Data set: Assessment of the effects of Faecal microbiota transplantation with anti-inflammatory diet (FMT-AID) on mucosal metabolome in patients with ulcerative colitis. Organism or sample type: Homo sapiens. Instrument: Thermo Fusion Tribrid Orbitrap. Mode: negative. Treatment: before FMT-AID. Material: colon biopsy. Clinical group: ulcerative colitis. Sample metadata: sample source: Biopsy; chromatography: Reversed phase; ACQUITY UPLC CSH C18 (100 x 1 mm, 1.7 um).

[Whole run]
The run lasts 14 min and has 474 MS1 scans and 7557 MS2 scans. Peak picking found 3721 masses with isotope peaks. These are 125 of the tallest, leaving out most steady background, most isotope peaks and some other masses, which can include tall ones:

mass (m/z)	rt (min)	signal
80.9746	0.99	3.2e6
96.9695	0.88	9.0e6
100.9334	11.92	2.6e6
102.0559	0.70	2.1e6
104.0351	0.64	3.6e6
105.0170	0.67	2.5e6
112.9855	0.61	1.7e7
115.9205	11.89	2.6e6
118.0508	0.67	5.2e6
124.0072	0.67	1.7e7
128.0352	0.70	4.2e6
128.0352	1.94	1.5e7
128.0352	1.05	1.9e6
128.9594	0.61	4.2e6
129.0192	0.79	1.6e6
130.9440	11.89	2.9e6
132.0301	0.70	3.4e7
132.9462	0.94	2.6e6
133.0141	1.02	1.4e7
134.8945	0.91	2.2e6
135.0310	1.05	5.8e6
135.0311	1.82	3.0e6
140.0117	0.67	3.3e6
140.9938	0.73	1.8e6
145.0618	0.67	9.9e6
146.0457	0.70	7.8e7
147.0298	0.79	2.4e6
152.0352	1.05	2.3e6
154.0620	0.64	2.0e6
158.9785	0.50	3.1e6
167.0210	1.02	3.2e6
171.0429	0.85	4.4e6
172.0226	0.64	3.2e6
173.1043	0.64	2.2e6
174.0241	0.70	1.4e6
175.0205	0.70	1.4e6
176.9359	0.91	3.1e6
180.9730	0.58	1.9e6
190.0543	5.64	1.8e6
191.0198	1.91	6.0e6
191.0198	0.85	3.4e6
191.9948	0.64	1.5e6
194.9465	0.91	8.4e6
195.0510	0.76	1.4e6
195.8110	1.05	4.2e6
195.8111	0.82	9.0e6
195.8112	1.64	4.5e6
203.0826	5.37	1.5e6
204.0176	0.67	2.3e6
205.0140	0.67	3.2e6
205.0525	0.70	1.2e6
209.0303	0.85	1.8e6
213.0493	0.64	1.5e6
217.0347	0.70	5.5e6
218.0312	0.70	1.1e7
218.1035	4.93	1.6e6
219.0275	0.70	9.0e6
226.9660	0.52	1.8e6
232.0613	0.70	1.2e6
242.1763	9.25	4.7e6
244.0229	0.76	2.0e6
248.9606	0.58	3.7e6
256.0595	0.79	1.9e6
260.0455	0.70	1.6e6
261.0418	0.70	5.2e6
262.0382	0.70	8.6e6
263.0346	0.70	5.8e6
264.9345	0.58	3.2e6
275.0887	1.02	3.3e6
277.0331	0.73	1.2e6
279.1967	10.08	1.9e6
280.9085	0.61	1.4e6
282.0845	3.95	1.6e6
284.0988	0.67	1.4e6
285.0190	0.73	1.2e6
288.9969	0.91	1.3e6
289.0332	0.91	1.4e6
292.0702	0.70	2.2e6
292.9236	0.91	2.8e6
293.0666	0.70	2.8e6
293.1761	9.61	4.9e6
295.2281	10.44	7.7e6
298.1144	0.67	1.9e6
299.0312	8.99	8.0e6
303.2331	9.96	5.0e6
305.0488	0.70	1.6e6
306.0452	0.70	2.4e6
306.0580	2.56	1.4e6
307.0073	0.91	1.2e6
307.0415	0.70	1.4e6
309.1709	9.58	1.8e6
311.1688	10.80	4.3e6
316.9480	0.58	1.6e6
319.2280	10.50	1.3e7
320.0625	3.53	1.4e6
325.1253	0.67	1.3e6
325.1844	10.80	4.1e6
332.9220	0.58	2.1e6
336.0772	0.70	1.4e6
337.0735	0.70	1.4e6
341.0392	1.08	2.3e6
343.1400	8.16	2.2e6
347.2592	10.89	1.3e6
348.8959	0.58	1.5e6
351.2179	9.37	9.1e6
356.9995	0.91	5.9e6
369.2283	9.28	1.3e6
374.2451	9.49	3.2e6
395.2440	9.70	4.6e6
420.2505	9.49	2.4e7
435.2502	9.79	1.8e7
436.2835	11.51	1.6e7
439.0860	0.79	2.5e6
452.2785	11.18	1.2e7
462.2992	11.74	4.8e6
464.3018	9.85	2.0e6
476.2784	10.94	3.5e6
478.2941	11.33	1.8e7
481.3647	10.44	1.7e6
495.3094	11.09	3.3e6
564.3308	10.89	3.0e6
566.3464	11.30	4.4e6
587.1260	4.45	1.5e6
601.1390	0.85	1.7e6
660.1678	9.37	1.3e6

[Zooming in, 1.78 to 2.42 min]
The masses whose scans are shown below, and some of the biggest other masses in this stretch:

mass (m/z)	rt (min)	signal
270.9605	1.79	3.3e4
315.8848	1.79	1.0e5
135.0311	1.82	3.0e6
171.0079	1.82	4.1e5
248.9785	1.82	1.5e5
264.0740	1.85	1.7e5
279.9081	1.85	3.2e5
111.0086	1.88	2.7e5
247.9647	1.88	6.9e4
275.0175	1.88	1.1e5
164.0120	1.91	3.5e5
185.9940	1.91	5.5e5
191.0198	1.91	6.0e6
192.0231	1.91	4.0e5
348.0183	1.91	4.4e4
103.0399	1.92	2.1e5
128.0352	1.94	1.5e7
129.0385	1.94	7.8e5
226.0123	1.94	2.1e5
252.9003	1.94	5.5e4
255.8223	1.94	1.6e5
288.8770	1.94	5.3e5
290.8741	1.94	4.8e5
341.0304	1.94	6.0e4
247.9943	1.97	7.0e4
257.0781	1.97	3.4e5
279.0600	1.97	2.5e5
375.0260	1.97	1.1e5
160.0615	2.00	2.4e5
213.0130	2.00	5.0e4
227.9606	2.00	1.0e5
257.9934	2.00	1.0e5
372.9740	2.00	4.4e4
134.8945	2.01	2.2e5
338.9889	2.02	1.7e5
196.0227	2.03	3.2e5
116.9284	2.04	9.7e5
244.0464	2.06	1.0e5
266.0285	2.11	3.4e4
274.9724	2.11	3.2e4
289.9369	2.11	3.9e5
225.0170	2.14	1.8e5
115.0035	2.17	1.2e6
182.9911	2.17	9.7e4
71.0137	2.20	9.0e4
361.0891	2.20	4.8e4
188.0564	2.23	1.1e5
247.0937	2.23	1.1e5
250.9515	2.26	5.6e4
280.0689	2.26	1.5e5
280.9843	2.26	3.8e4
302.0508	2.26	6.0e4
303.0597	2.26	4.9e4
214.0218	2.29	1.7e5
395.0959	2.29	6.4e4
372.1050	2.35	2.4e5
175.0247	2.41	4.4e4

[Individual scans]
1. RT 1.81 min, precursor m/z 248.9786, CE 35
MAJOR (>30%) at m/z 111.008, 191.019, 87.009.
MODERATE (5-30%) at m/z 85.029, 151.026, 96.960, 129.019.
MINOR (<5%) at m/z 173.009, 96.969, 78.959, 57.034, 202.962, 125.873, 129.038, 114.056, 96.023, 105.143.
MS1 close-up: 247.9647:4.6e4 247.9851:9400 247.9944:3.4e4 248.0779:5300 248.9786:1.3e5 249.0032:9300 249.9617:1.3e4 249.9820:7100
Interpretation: Formula: undetermined. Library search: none.

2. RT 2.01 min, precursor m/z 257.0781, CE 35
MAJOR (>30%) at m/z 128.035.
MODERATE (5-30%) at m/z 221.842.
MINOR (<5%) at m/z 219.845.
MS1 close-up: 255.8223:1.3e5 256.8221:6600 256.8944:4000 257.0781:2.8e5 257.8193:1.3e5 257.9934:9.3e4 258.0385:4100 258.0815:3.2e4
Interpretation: Composition C10H13N2O6-; not identified further. Confidence 1.00.
Peaks:
  m/z 128.035 C5H6NO3-

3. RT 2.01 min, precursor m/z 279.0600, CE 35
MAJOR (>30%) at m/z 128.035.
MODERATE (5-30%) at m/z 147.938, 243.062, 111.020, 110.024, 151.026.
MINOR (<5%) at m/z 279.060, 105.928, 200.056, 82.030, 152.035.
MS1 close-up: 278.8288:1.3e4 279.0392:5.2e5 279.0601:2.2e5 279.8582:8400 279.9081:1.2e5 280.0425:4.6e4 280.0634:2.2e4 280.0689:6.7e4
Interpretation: Composition C10H12N2NaO6-; not identified further. This ion alone may not settle the call. Confidence 0.98.
Peaks:
  m/z 110.024 C5H4NO2-
  m/z 111.020 C4H3N2O2-
  m/z 128.035 C5H6NO3-
  m/z 243.062 C9H11N2O6- loss of CHNa
  m/z 279.060 C10H12N2NaO6- precursor

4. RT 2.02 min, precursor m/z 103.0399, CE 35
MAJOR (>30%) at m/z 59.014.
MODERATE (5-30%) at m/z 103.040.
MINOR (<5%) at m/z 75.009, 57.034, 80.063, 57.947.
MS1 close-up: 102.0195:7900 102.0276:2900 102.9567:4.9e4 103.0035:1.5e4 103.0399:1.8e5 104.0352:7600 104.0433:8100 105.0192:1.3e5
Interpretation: Composition C4H7O3-; not identified further. Confidence 0.99.
Peaks:
  m/z 59.014 C2H3O2- loss of C2H4O
  m/z 75.009 C2H3O3- loss of C2H4
  m/z 103.040 C4H7O3- precursor

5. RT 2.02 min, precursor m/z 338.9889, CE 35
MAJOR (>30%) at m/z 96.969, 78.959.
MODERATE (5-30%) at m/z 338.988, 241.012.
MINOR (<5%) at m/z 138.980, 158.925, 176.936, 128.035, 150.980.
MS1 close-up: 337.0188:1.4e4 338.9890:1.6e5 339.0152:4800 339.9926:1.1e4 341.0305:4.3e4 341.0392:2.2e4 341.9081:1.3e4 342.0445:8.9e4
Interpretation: Likely formula C6H14O12P2 ([M-H]-, ion C6H13O12P2-). Confidence 0.99. Class: Organooxygen compounds.
Peaks:
  m/z 78.959 O3P-
  m/z 96.969 H2O4P-
  m/z 138.980 C2H4O5P-
  m/z 241.012 C6H10O8P- loss of H3PO4
  m/z 338.988 C6H13O12P2- precursor

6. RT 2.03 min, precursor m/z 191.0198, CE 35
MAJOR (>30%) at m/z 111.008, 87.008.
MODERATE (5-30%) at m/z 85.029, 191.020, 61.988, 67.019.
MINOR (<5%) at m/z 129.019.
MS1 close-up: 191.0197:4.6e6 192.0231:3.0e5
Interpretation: C6H8O7, seen as [M-H]-. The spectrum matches Citric acid, O=C(O)CC(O)(CC(=O)O)C(=O)O (MSI level 2). Class: Carboxylic acids and derivatives.
Peaks:
  m/z 67.019 C4H3O-
  m/z 85.029 C4H5O2-
  m/z 87.008 C3H3O3-
  m/z 111.008 C5H3O3- loss of CH4O4
  m/z 129.019 C5H5O4- loss of CH2O3
  m/z 191.020 C6H7O7- precursor

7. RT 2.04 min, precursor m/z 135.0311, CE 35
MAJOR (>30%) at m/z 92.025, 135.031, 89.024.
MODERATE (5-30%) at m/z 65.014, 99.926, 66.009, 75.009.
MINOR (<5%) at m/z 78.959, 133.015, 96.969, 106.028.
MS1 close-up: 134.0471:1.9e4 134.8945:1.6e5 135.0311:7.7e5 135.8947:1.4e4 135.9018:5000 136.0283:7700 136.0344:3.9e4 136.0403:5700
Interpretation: Composition C5H3N4O-; not identified further. Confidence 0.99.
Peaks:
  m/z 65.014 C3HN2- loss of C2H2N2O
  m/z 92.025 C4H2N3- loss of HNCO
  m/z 135.031 C5H3N4O- precursor

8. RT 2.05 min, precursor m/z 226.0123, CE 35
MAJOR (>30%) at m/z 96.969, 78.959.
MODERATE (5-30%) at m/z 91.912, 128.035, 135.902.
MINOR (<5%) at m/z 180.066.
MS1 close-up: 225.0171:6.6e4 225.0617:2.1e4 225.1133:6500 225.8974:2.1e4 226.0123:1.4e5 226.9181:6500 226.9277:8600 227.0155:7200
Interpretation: Likely formula C5H10NO7P ([M-H]-, ion C5H9NO7P-). Confidence 0.99. Class: Carboxylic acids and derivatives.
Ranked candidates for C5H10NO7P [M-H]-:
  gamma-Glutamyl phosphate, NC(CCC(=O)OP(=O)(O)O)C(=O)O 29%
  other 71%
Peaks:
  m/z 78.959 O3P-
  m/z 96.969 H2O4P-
  m/z 128.035 C5H6NO3- loss of H3PO4

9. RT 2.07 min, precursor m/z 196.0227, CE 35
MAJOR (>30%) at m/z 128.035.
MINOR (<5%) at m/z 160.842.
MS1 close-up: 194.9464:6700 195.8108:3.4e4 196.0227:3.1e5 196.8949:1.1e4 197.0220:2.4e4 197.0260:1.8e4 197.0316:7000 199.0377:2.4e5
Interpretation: Composition C6H7NNaO5-; not identified further. Confidence 0.96. Class: Carboxylic acids and derivatives. This ion alone may not settle the call.
Peaks:
  m/z 128.035 C5H6NO3- loss of CHNaO2

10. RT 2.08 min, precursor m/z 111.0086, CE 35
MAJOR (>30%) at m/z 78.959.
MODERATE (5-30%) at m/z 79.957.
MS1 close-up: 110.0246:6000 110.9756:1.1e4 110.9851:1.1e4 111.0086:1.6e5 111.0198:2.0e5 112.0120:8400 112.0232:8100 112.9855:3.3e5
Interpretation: Appears at about the same time as scan 6, which has this ion among its fragments, so it may be a piece formed before the scan. From this scan alone: Tentative composition C5H3O3-. A better scan would help confirm this. The spectrum may be mixed.

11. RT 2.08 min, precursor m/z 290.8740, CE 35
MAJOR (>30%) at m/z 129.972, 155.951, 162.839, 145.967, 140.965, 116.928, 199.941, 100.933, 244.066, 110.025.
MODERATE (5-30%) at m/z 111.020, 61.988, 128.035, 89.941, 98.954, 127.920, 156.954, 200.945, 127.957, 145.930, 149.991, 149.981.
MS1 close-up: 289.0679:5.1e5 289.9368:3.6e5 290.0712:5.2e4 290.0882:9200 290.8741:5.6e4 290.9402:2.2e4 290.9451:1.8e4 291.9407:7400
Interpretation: Likely inorganic or metal-containing ion. Confidence 0.80.

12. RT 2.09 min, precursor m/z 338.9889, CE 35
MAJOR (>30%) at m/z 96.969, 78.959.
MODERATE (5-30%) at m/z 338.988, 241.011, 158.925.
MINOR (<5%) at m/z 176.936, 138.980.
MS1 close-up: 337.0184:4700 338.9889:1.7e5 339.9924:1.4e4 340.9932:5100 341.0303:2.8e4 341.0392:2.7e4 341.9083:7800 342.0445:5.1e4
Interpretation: Likely formula C6H14O12P2 ([M-H]-, ion C6H13O12P2-). Confidence 0.99. Class: Organooxygen compounds.
Peaks:
  m/z 78.959 O3P-
  m/z 96.969 H2O4P-
  m/z 241.011 C6H10O8P- loss of H3PO4
  m/z 338.988 C6H13O12P2- precursor

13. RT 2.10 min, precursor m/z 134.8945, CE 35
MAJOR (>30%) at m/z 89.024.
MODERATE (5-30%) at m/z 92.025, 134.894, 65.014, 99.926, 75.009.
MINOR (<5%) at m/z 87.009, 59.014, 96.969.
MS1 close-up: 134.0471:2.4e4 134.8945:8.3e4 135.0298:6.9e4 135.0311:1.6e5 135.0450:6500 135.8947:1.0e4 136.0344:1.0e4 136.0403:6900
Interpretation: Formula: undetermined. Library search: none. The spectrum may be mixed.

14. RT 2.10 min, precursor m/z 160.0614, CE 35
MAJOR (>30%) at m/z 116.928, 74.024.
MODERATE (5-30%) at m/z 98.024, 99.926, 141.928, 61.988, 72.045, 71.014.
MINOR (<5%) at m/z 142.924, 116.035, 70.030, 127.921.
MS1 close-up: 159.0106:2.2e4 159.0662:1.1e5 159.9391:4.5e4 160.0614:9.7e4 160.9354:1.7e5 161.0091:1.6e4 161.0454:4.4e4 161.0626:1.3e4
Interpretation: Composition C6H10NO4-; not identified further. Some main peaks are unassigned, so the spectrum may be mixed.

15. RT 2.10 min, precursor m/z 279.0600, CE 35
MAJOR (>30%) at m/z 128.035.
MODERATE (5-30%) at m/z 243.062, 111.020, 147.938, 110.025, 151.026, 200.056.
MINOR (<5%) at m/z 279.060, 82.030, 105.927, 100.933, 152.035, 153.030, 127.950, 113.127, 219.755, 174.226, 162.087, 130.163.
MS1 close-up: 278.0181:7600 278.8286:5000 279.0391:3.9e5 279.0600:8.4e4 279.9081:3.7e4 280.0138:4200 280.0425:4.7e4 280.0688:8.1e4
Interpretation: Composition C10H12N2NaO6-; not identified further. This ion alone may not settle the call. Confidence 0.98.
Peaks:
  m/z 110.025 C5H4NO2-
  m/z 111.020 C4H3N2O2-
  m/z 128.035 C5H6NO3-
  m/z 200.056 C8H10NO5- loss of C2H2NNaO
  m/z 243.062 C9H11N2O6- loss of CHNa
  m/z 279.060 C10H12N2NaO6- precursor

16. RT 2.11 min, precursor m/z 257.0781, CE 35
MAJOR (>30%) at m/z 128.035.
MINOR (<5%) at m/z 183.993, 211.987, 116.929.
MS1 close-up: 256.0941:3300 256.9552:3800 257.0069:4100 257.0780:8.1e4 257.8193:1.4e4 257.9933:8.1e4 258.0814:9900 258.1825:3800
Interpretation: Composition C10H13N2O6-; not identified further. Confidence 1.00.
Peaks:
  m/z 128.035 C5H6NO3-

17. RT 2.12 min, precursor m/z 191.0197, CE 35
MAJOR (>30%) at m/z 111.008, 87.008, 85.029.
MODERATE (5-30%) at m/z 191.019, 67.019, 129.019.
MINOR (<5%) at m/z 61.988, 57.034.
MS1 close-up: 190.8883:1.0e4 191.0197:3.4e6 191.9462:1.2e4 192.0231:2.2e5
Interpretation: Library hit: Citric acid; C6H8O7; [M-H]-; O=C(O)CC(O)(CC(=O)O)C(=O)O. Belongs to Organic acids and derivatives > Carboxylic acids and derivatives.
Peaks:
  m/z 57.034 C3H5O-
  m/z 67.019 C4H3O-
  m/z 85.029 C4H5O2-
  m/z 87.008 C3H3O3-
  m/z 111.008 C5H3O3- loss of CH4O4
  m/z 129.019 C5H5O4- loss of CH2O3
  m/z 191.019 C6H7O7- precursor

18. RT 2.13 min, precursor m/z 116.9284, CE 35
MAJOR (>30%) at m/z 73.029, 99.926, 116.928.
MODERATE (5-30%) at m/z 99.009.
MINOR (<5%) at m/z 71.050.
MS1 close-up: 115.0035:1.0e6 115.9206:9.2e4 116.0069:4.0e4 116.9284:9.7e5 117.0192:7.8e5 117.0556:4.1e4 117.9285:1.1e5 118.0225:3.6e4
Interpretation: Formula: undetermined. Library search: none.

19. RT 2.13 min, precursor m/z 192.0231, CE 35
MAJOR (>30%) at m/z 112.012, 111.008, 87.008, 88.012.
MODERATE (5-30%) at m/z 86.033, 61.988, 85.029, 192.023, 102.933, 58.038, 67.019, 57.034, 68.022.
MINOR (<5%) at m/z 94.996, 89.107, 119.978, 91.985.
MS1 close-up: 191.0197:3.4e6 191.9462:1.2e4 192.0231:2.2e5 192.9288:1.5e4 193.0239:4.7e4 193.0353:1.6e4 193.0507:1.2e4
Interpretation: Composition C6H7O7-; not identified further. What was isolated is the M+1 isotope of that ion.

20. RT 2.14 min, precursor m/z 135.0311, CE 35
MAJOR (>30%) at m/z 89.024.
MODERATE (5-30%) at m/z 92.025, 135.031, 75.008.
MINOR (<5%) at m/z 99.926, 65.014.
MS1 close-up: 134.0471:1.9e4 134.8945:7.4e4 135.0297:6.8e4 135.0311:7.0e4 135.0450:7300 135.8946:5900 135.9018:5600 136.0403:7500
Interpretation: Composition C5H3N4O-; not identified further. A better scan would help confirm this. The spectrum may be mixed.

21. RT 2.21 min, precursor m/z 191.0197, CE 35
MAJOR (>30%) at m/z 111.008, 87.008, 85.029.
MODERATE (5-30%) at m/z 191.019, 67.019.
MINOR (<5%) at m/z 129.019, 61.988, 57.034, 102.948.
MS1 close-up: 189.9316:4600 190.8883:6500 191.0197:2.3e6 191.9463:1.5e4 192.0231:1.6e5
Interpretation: C6H8O7, seen as [M-H]-. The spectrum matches Citric acid, O=C(O)CC(O)(CC(=O)O)C(=O)O (MSI level 2). Class: Carboxylic acids and derivatives.
Peaks:
  m/z 57.034 C3H5O-
  m/z 67.019 C4H3O-
  m/z 85.029 C4H5O2-
  m/z 87.008 C3H3O3-
  m/z 111.008 C5H3O3- loss of CH4O4
  m/z 129.019 C5H5O4- loss of CH2O3
  m/z 191.019 C6H7O7- precursor

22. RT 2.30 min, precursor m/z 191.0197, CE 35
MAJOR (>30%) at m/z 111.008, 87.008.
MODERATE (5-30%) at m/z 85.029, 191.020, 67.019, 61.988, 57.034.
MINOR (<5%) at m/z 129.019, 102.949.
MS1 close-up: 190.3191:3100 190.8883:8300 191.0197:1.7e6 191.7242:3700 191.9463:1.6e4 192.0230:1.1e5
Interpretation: Citric acid, C6H8O7, [M-H]-, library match (level 2). SMILES O=C(O)CC(O)(CC(=O)O)C(=O)O. Compound class: Organic acids and derivatives > Carboxylic acids and derivatives.
Peaks:
  m/z 57.034 C3H5O-
  m/z 67.019 C4H3O-
  m/z 85.029 C4H5O2-
  m/z 87.008 C3H3O3-
  m/z 111.008 C5H3O3- loss of CH4O4
  m/z 129.019 C5H5O4- loss of CH2O3
  m/z 191.020 C6H7O7- precursor

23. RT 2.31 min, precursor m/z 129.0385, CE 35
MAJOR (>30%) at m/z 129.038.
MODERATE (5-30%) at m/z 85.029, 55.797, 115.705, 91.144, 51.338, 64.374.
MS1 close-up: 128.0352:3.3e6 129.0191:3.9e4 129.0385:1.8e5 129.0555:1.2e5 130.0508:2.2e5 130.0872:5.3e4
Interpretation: Tentative composition C5H6NO3-. What was isolated is the M+1 isotope of that ion. The spectrum may be mixed.

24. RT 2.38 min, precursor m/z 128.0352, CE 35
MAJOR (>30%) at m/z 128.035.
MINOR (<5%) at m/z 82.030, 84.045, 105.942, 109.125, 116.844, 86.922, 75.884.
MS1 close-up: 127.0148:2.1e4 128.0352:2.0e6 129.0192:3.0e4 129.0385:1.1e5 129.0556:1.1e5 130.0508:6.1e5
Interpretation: Composition C5H6NO3-; not identified further. Confidence 0.99.
Peaks:
  m/z 82.030 C4H4NO- loss of CH2O2
  m/z 84.045 C4H6NO- loss of CO2
  m/z 128.035 C5H6NO3- precursor

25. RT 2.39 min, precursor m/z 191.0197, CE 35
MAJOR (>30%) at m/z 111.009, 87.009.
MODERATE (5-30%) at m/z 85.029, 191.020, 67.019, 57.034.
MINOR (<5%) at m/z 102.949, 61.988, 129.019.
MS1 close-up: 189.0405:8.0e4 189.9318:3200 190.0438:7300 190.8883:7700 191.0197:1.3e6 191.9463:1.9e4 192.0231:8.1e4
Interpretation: [M-H]-, C6H8O7, O=C(O)CC(O)(CC(=O)O)C(=O)O, Citric acid [level 2]. Belongs to Organic acids and derivatives / Carboxylic acids and derivatives.
Peaks:
  m/z 57.034 C3H5O-
  m/z 67.019 C4H3O-
  m/z 85.029 C4H5O2-
  m/z 87.009 C3H3O3-
  m/z 111.009 C5H3O3- loss of CH4O4
  m/z 129.019 C5H5O4- loss of CH2O3
  m/z 191.020 C6H7O7- precursor

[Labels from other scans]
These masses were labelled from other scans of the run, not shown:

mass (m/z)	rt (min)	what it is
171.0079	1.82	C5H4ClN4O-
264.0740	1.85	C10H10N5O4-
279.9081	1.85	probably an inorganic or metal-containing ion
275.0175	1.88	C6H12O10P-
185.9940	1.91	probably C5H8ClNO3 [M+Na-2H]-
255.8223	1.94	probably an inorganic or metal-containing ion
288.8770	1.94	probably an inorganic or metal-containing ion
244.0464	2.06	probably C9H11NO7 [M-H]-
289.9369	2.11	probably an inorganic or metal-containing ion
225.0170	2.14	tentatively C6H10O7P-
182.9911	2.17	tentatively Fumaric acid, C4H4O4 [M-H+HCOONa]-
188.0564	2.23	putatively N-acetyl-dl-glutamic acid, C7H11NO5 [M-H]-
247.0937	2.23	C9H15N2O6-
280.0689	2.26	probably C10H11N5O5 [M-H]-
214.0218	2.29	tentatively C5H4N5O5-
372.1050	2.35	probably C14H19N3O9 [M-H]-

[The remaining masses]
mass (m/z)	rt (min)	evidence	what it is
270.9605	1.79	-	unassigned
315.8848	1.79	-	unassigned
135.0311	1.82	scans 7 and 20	C5H3N4O-
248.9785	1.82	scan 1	unassigned
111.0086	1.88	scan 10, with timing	C5H3O3-, probably an in-source fragment of the molecule that gives 191.0198 (putatively Citric acid)
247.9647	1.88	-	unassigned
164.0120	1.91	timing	probably [M-H]- of the molecule that gives 185.9940 (C5H8ClNO3)
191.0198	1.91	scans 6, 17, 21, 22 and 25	putatively Citric acid, C6H8O7 [M-H]-
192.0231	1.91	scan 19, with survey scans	probably an isotope peak of 191.0198
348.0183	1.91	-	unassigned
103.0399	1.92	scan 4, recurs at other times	C4H7O3- (perhaps background, or a peak's tail)
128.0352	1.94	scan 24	C5H6NO3-, which with 196.0227, 257.0781 and 279.0600 fits [M-H]- of C5H7NO3
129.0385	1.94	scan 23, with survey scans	probably an isotope peak of 128.0352
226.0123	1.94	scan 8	probably C5H10NO7P [M-H]-
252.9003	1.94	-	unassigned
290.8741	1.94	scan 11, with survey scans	probably an isotope peak of 288.8770
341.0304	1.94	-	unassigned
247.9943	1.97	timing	probably [M+Na-2H]- of the molecule that gives 226.0123 (C5H10NO7P)
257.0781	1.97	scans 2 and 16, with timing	probably [2M-H]- of the molecule that gives 128.0352 (C5H7NO3)
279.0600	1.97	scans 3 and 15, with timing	probably [2M+Na-2H]- of the molecule that gives 128.0352 (C5H7NO3)
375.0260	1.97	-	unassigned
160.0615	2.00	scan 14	probably C6H10NO4- (the spectrum may be mixed)
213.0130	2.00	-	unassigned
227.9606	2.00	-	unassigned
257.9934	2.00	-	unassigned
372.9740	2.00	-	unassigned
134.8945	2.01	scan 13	unassigned
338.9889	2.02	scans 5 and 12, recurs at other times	probably C6H14O12P2 [M-H]- (perhaps background, or a peak's tail)
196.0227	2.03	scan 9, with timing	probably [M-H+HCOONa]- of the molecule that gives 128.0352 (C5H7NO3)
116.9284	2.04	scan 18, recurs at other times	unassigned (perhaps background, or a peak's tail)
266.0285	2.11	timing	probably [M+Na-2H]- of the molecule that gives 244.0464 (C9H11NO7)
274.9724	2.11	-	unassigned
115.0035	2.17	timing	probably [M-H]- of the molecule that gives 182.9911 (tentatively Fumaric acid)
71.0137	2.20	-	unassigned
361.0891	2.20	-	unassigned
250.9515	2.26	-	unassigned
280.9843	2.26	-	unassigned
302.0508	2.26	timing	probably [M+Na-2H]- of the molecule that gives 280.0689 (C10H11N5O5)
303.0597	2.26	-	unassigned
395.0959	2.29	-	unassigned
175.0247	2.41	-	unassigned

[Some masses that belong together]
- At 1.91 min, 2 masses probably come from one molecule, putatively Citric acid (C6H8O7): 191.0198 [M-H]- and 111.0086 fragment.
- At 1.91 min, 2 masses probably come from one molecule, C5H8ClNO3: 185.9940 [M+Na-2H]- and 164.0120 [M-H]-.
- At 1.94 min, 2 masses probably come from one molecule, C5H10NO7P: 226.0123 [M-H]- and 247.9943 [M+Na-2H]-.
- At 1.94 min, 4 masses probably come from one molecule, C5H7NO3: 128.0352 [M-H]-, 196.0227 [M-H+HCOONa]-, 257.0781 [2M-H]- and 279.0600 [2M+Na-2H]-.
- At 2.06 min, 2 masses probably come from one molecule, C9H11NO7: 244.0464 [M-H]- and 266.0285 [M+Na-2H]-.
- At 2.17 min, 2 masses probably come from one molecule, tentatively Fumaric acid (C4H4O4): 182.9911 [M-H+HCOONa]- and 115.0035 [M-H]-.
- At 2.26 min, 2 masses probably come from one molecule, C10H11N5O5: 280.0689 [M-H]- and 302.0508 [M+Na-2H]-.